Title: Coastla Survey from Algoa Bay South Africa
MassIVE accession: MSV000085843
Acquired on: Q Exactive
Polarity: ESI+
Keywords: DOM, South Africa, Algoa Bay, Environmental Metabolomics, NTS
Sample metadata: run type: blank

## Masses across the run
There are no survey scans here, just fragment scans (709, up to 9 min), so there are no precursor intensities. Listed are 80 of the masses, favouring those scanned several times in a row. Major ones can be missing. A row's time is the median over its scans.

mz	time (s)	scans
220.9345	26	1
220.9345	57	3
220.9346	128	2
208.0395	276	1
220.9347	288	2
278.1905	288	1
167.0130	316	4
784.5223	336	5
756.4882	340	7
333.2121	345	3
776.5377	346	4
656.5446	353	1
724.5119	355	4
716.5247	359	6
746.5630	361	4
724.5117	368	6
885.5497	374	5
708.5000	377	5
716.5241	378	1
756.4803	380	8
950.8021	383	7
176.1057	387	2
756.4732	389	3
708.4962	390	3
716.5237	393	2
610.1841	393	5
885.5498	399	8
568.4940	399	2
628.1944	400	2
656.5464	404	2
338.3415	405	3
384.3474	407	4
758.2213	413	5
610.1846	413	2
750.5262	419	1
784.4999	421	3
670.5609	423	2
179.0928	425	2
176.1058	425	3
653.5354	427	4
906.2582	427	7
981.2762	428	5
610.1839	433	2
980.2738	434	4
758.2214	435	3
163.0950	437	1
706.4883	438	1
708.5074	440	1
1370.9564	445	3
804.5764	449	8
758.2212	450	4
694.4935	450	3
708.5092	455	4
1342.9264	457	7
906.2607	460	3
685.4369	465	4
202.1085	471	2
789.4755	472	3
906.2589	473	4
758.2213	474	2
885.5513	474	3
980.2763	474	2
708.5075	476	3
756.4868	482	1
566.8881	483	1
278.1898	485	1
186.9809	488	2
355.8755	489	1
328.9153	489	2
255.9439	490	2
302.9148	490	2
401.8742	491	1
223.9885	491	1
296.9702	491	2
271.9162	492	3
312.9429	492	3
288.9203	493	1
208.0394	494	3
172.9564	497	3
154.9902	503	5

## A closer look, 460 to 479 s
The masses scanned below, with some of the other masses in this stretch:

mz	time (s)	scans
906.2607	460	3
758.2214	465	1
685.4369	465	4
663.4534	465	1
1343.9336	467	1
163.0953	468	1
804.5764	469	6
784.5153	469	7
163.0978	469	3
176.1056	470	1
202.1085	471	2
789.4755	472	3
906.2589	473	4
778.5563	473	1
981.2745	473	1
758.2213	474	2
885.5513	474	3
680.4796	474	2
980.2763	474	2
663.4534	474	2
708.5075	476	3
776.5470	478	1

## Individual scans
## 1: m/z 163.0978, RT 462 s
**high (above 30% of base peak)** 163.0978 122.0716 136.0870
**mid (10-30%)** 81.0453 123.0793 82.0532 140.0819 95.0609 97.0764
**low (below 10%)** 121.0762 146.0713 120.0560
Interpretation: Ion formula C8H11N4+; adduct and structure open. Confidence 1.00.
Peak formulas, by exact mass:
  81.0453: C4H5N2+
  95.0609: C5H7N2+
  97.0764: C5H9N2+
  121.0762: C7H9N2+
  122.0716: C6H8N3+
  123.0793: C6H9N3+•
  136.0870: C7H10N3+
  163.0978: C8H11N4+ precursor

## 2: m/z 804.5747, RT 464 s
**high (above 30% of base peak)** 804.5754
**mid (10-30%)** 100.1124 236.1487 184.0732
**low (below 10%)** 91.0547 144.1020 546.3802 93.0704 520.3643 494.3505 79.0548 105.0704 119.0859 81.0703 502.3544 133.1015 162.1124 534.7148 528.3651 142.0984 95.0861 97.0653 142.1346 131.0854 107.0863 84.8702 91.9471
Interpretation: [M+H]+ of DGTS 40:10, C50H77NO7 (rule-based lipid annotation). Sum composition; the individual chains are not resolved.
Peak formulas, by exact mass:
  79.0548: C6H7+
  81.0703: C6H9+
  91.0547: C7H7+
  93.0704: C7H9+
  95.0861: C7H11+
  97.0653: C6H9O+
  100.1124: C6H14N+
  105.0704: C8H9+
  107.0863: C8H11+
  119.0859: C9H11+
  131.0854: C10H11+
  133.1015: C10H13+
  144.1020: C7H14NO2+
  162.1124: C7H16NO3+
  236.1487: C10H22NO5+
  494.3505: C28H48NO6+
  502.3544: C30H48NO5+
  520.3643: C30H50NO6+
  528.3651: C36H48O3+•
  546.3802: C32H52NO6+
  804.5754: C50H78NO7+ precursor

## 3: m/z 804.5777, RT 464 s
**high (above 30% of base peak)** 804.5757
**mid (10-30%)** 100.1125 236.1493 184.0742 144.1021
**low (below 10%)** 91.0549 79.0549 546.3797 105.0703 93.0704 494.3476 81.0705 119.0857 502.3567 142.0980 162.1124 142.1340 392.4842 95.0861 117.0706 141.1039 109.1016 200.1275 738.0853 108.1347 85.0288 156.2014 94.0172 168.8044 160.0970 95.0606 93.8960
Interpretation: DGTS 40:10, C50H77NO7, [M+H]+; DGTS or DGTA betaine lipid by its class-specific fragments.
Peak formulas, by exact mass:
  79.0549: C6H7+
  81.0705: C6H9+
  85.0288: C4H5O2+
  91.0549: C7H7+
  93.0704: C7H9+
  95.0861: C7H11+
  100.1125: C6H14N+
  105.0703: C8H9+
  109.1016: C8H13+
  117.0706: C9H9+
  119.0857: C9H11+
  144.1021: C7H14NO2+
  160.0970: C7H14NO3+
  162.1124: C7H16NO3+
  236.1493: C10H22NO5+
  494.3476: C28H48NO6+
  502.3567: C30H48NO5+
  546.3797: C32H52NO6+
  804.5757: C50H78NO7+ precursor

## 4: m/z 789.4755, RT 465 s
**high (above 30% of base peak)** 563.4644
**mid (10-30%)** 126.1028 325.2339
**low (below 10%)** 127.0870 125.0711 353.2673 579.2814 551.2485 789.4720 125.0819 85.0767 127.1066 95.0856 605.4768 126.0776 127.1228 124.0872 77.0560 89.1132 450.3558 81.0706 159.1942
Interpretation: A weak lead: SQDG 30:0, C39H74O12S, [M+Na]+. Another ion of the same compound would help confirm this. Confidence 0.69.
Peak formulas, by exact mass:
  325.2339: C17H34NaO4+
  353.2673: C19H38NaO4+
  551.2485: C23H44NaO11S+
  579.2814: C25H48NaO11S+

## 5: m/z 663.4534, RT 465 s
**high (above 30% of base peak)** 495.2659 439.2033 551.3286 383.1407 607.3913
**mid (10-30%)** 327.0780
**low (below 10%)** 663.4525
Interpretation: Tris(2,4-di-tert-butylphenyl)phosphate, C42H63O4P, [M+H]+, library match (level 2). SMILES CC(C)(C)c1ccc(OP(=O)(Oc2ccc(C(C)(C)C)cc2C(C)(C)C)Oc2ccc(C(C)(C)C)cc2C(C)(C)C)c(C(C)(C)C)c1. Compound class: Organic acids and derivatives > Organic phosphoric acids and derivatives.
Peak formulas, by exact mass:
  383.1407: C22H24O4P+
  439.2033: C26H32O4P+
  495.2659: C30H40O4P+
  551.3286: C34H48O4P+
  607.3913: C38H56O4P+
  663.4525: C42H64O4P+ precursor

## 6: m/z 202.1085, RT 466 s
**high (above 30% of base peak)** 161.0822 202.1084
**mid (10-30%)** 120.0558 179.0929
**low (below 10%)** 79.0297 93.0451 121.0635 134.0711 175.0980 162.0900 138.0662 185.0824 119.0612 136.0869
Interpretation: Ion formula C10H12N5+; adduct and structure open. Confidence 0.99.
Peak formulas, by exact mass:
  79.0297: C4H3N2+
  93.0451: C5H5N2+
  120.0558: C6H6N3+
  134.0711: C7H8N3+
  161.0822: C8H9N4+
  175.0980: C9H11N4+
  202.1084: C10H12N5+ precursor

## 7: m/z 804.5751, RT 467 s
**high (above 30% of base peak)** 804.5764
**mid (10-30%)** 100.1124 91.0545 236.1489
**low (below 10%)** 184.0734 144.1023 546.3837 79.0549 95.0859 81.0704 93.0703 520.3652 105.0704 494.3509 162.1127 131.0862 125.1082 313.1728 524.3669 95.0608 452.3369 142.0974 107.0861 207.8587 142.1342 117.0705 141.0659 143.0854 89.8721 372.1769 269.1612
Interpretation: Fragments are those of a DGTS or DGTA betaine lipid. Mass fits DGTS 40:10, C50H77NO7, as [M+H]+. Sum composition; the individual chains are not resolved.
Peak formulas, by exact mass:
  79.0549: C6H7+
  81.0704: C6H9+
  91.0545: C7H7+
  93.0703: C7H9+
  95.0859: C7H11+
  100.1124: C6H14N+
  105.0704: C8H9+
  107.0861: C8H11+
  117.0705: C9H9+
  131.0862: C10H11+
  143.0854: C11H11+
  144.1023: C7H14NO2+
  162.1127: C7H16NO3+
  236.1489: C10H22NO5+
  269.1612: C11H25O7+
  372.1769: C28H22N+
  452.3369: C26H46NO5+
  494.3509: C28H48NO6+
  520.3652: C30H50NO6+
  524.3669: C37H48O2+•
  546.3837: C32H52NO6+
  804.5764: C50H78NO7+ precursor

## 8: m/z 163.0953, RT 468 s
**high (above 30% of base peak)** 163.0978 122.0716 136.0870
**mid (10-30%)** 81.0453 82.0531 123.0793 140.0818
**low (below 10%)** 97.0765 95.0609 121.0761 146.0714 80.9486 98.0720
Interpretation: Fragments with one fitting formula: 97.0765 C5H9N2+, 95.0609 C5H7N2+, 81.0453 C4H5N2+.

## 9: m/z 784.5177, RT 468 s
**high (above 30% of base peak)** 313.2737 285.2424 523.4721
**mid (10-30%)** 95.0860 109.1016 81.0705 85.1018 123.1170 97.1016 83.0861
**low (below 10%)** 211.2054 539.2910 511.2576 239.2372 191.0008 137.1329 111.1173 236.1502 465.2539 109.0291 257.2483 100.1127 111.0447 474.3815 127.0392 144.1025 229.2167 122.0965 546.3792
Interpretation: C39H78NO12S+; most likely C39H74O12S as [M+NH4]+. No structure assigned. Confidence 0.99. Class: Glycerolipids.
Peak formulas, by exact mass:
  81.0705: C6H9+
  83.0861: C6H11+
  85.1018: C6H13+
  95.0860: C7H11+
  97.1016: C7H13+
  109.0291: C6H5O2+
  109.1016: C8H13+
  111.1173: C8H15+
  123.1170: C9H15+
  137.1329: C10H17+
  191.0008: C6H7O5S+
  211.2054: C14H27O+
  236.1502: C10H22NO5+
  239.2372: C16H31O+
  285.2424: C17H33O3+
  313.2737: C19H37O3+
  465.2539: C22H41O8S+
  511.2576: C23H43O10S+
  523.4721: C33H63O4+
  539.2910: C25H47O10S+

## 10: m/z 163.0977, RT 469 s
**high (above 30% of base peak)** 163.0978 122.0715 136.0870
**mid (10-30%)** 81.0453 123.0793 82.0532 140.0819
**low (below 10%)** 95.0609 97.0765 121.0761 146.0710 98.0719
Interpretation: Ion formula C8H11N4+; adduct and structure open. Confidence 1.00.
Peak formulas, by exact mass:
  81.0453: C4H5N2+
  95.0609: C5H7N2+
  97.0765: C5H9N2+
  121.0761: C7H9N2+
  122.0715: C6H8N3+
  123.0793: C6H9N3+•
  136.0870: C7H10N3+
  163.0978: C8H11N4+ precursor

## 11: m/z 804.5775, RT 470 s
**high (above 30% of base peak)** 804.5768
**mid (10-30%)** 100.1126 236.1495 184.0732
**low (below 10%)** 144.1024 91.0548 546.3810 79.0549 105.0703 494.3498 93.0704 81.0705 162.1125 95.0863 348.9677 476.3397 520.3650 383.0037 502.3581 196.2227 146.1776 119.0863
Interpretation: DGTS 40:10, C50H77NO7, [M+H]+; DGTS or DGTA betaine lipid by its class-specific fragments.
Peak formulas, by exact mass:
  79.0549: C6H7+
  81.0705: C6H9+
  91.0548: C7H7+
  93.0704: C7H9+
  95.0863: C7H11+
  100.1126: C6H14N+
  105.0703: C8H9+
  119.0863: C9H11+
  144.1024: C7H14NO2+
  162.1125: C7H16NO3+
  236.1495: C10H22NO5+
  476.3397: C28H46NO5+
  494.3498: C28H48NO6+
  520.3650: C30H50NO6+
  546.3810: C32H52NO6+
  804.5768: C50H78NO7+ precursor

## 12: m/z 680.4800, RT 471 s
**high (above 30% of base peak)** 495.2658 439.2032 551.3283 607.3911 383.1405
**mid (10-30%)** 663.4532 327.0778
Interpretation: [M+NH4]+ of C42H63O4P, probably Tris(2,4-di-tert-butylphenyl)phosphate, CC(C)(C)c1ccc(OP(=O)(Oc2ccc(C(C)(C)C)cc2C(C)(C)C)Oc2ccc(C(C)(C)C)cc2C(C)(C)C)c(C(C)(C)C)c1. Confidence 0.84. Class: Organic phosphoric acids and derivatives.
Peak formulas, by exact mass:
  327.0778: C18H16O4P+
  383.1405: C22H24O4P+
  439.2032: C26H32O4P+
  495.2658: C30H40O4P+
  551.3283: C34H48O4P+
  607.3911: C38H56O4P+
  663.4532: C42H64O4P+
Candidates for C42H63O4P [M+NH4]+, with the chance of each:
  Tris(2,4-di-tert-butylphenyl)phosphate, CC(C)(C)c1ccc(OP(=O)(Oc2ccc(C(C)(C)C)cc2C(C)(C)C)Oc2ccc(C(C)(C)C)cc2C(C)(C)C)c(C(C)(C)C)c1 0.84
  other 0.16

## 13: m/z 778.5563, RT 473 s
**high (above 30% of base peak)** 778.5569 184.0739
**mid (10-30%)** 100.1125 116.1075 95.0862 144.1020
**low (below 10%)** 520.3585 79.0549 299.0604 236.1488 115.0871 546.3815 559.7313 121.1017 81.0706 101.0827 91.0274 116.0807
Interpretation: Fragments with one fitting formula: 121.1017 C9H13+, 115.0871 C5H11N2O+, 100.1125 C6H14N+, 95.0862 C7H11+, 81.0706 C6H9+, 79.0549 C6H7+.

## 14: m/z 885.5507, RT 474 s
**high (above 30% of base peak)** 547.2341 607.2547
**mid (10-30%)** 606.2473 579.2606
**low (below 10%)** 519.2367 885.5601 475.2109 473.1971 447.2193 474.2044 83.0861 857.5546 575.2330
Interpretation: Tentatively Pheophytin-b, C=Cc1c(C)c2cc3nc(c4c5[nH]c(cc6nc(cc1[nH]2)C(C=O)=C6CC)c(C)c5C(=O)C4C(=O)OC)C(CCC(=O)OCC=C(C)CCCC(C)CCCC(C)CCCC(C)C)C3C or a related isomer (C55H72N4O6, [M+H]+). Confidence 0.66. Class: Tetrapyrroles and derivatives.
Peak formulas, by exact mass:
  475.2109: C29H31O6+
  547.2341: C33H31N4O4+
  579.2606: C34H35N4O5+
  606.2473: C35H34N4O6+•
  607.2547: C35H35N4O6+
  885.5601: C55H73N4O6+ precursor

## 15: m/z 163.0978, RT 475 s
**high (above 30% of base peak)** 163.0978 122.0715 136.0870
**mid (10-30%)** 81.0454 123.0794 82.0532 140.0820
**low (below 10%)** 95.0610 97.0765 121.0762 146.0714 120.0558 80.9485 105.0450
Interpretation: Ion formula C8H11N4+; adduct and structure open. Confidence 1.00.
Peak formulas, by exact mass:
  81.0454: C4H5N2+
  95.0610: C5H7N2+
  97.0765: C5H9N2+
  121.0762: C7H9N2+
  122.0715: C6H8N3+
  123.0794: C6H9N3+•
  136.0870: C7H10N3+
  146.0714: C8H8N3+
  163.0978: C8H11N4+ precursor

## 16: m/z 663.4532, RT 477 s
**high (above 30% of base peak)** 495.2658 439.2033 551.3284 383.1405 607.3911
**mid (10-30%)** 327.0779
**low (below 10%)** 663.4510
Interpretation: [M+H]+ of Tris(2,4-di-tert-butylphenyl)phosphate (C42H63O4P); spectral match. CC(C)(C)c1ccc(OP(=O)(Oc2ccc(C(C)(C)C)cc2C(C)(C)C)Oc2ccc(C(C)(C)C)cc2C(C)(C)C)c(C(C)(C)C)c1. Belongs to Organic phosphoric acids and derivatives.
Peak formulas, by exact mass:
  383.1405: C22H24O4P+
  439.2033: C26H32O4P+
  495.2658: C30H40O4P+
  551.3284: C34H48O4P+
  607.3911: C38H56O4P+
  663.4510: C42H64O4P+ precursor

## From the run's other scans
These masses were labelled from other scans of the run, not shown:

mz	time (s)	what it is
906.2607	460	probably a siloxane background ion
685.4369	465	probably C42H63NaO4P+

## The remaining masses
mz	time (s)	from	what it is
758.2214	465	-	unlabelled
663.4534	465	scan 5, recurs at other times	putatively Tris(2,4-di-tert-butylphenyl)phosphate, C42H63O4P [M+H]+, usually a lab contaminant (perhaps background, or a peak's tail)
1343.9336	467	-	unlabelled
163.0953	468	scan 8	unlabelled
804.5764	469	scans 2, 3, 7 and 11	DGTS 40:10, C50H77NO7 [M+H]+
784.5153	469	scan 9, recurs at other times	probably C39H74O12S [M+NH4]+ (perhaps background, or a peak's tail)
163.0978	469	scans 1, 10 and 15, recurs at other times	C8H11N4+ (perhaps background, or a peak's tail)
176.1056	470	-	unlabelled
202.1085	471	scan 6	C10H12N5+
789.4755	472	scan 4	tentatively SQDG 30:0, C39H74O12S [M+Na]+
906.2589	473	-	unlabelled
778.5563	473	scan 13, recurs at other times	unlabelled (perhaps background, or a peak's tail)
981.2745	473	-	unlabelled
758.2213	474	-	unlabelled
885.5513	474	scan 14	tentatively Pheophytin-b or an isomer, C55H72N4O6 [M+H]+
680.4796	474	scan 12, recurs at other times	likely Tris(2,4-di-tert-butylphenyl)phosphate, C42H63O4P [M+NH4]+, usually a lab contaminant (perhaps background, or a peak's tail)
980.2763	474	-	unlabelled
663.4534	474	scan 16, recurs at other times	putatively Tris(2,4-di-tert-butylphenyl)phosphate, C42H63O4P [M+H]+, usually a lab contaminant (perhaps background, or a peak's tail)
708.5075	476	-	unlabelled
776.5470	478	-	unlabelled